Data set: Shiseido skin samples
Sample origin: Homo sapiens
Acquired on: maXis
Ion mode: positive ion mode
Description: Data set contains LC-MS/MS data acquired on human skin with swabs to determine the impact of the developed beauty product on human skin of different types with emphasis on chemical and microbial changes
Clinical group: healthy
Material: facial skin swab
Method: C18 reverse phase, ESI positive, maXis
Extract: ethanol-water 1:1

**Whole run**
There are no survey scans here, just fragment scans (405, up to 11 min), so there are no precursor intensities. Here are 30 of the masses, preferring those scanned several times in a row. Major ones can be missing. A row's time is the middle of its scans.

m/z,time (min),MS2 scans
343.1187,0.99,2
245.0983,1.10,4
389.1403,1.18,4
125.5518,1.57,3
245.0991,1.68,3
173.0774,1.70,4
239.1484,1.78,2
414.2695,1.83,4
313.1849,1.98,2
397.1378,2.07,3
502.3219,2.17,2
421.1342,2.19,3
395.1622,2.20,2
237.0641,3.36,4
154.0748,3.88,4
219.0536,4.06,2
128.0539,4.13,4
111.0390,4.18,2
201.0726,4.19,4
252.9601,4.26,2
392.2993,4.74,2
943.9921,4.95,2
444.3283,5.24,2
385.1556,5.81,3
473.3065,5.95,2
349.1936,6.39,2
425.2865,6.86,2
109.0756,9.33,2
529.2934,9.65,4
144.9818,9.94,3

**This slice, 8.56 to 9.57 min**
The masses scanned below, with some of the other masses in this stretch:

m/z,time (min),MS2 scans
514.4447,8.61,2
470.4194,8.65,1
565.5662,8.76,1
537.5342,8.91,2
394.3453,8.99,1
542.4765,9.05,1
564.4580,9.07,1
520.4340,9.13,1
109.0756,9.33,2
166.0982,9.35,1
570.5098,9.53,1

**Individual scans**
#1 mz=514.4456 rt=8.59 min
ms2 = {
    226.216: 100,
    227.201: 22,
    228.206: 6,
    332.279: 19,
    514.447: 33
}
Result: Ion C30H60NO5+, likely [M+H]+ of C30H59NO5; structure open. Likely class: Fatty Acyls.
Chance of each structure for C30H59NO5 [M+H]+:
- CCCCCCCCCCCC(=O)NCCOCCOCCOC(=O)CCCCCCCCCCC (in silico): 16%
- something else: 84%
Peaks:
- 226.216 C14H28NO+
- 227.201 C14H27O2+
- 332.279 C18H38NO4+
- 514.447 C30H60NO5+ (precursor)

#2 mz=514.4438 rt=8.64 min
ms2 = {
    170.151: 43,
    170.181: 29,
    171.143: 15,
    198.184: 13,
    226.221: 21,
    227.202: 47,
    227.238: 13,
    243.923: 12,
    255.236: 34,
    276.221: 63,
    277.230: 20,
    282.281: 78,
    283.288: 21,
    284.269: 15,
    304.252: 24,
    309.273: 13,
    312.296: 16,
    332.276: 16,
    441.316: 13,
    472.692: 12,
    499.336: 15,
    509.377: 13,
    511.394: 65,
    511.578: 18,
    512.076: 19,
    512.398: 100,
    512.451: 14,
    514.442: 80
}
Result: Ion formula C30H60NO5+; adduct and structure open. This scan alone may not settle the call. Some main peaks are unassigned, so the spectrum may be mixed.

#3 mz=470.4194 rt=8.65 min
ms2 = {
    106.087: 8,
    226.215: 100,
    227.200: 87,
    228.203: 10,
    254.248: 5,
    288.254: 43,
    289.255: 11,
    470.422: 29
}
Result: Best ion formula, uncertain: C28H56NO4+.
Peaks:
- 106.087 C4H12NO2+
- 226.215 C14H28NO+
- 227.200 C14H27O2+
- 254.248 C16H32NO+
- 288.254 C16H34NO3+
- 470.422 C28H56NO4+ (precursor)

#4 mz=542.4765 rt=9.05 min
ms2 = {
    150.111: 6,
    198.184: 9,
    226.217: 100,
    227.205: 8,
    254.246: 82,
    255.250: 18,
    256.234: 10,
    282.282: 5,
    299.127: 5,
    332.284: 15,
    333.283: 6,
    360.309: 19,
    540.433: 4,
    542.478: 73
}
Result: Ion C32H64NO5+, likely [M+H]+ of C32H63NO5; structure open.
Peaks:
- 150.111 C6H16NO3+
- 198.184 C12H24NO+
- 226.217 C14H28NO+
- 254.246 C16H32NO+
- 282.282 C18H36NO+
- 332.284 C18H38NO4+
- 360.309 C20H42NO4+
- 542.478 C32H64NO5+ (precursor)

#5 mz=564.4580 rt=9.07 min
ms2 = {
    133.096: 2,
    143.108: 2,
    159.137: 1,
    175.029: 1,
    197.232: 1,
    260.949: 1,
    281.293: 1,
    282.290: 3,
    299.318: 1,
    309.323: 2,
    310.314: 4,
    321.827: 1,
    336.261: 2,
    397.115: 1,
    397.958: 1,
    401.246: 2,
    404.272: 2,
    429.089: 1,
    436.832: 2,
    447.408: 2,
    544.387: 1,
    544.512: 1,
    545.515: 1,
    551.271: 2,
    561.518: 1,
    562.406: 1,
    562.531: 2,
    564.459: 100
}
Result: Appears at about the same time as scan 4, and together they fit one molecule, C32H63NO5, as [M+H]+ there and [M+Na]+ here. So this ion is probably C32H63NNaO5+.

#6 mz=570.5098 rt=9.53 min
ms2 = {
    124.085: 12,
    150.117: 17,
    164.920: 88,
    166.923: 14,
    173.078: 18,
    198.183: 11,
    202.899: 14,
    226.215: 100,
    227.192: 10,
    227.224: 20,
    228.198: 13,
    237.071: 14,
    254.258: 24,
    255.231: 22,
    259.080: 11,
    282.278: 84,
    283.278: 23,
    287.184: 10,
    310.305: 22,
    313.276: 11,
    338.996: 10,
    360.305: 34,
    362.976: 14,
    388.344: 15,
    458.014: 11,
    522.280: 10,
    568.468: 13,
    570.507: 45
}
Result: Best ion formula, uncertain: C34H68NO5+.

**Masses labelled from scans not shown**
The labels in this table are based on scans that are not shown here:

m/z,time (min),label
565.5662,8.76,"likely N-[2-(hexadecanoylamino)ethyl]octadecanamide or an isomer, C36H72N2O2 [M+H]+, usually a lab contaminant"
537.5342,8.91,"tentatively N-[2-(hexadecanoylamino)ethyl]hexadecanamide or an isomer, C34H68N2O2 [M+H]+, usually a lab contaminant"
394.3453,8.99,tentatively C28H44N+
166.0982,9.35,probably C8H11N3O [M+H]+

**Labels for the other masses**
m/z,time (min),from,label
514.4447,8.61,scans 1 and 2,probably C30H59NO5 [M+H]+
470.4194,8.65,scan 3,tentatively C28H56NO4+
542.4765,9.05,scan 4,probably C32H63NO5 [M+H]+
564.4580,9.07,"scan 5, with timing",probably [M+Na]+ of the molecule that gives 542.4765 (C32H63NO5)
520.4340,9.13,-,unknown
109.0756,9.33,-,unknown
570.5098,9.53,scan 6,tentatively C34H68NO5+

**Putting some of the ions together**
- At 9.05 min, 2 masses probably come from one molecule, C32H63NO5: 542.4765 [M+H]+ and 564.4580 [M+Na]+.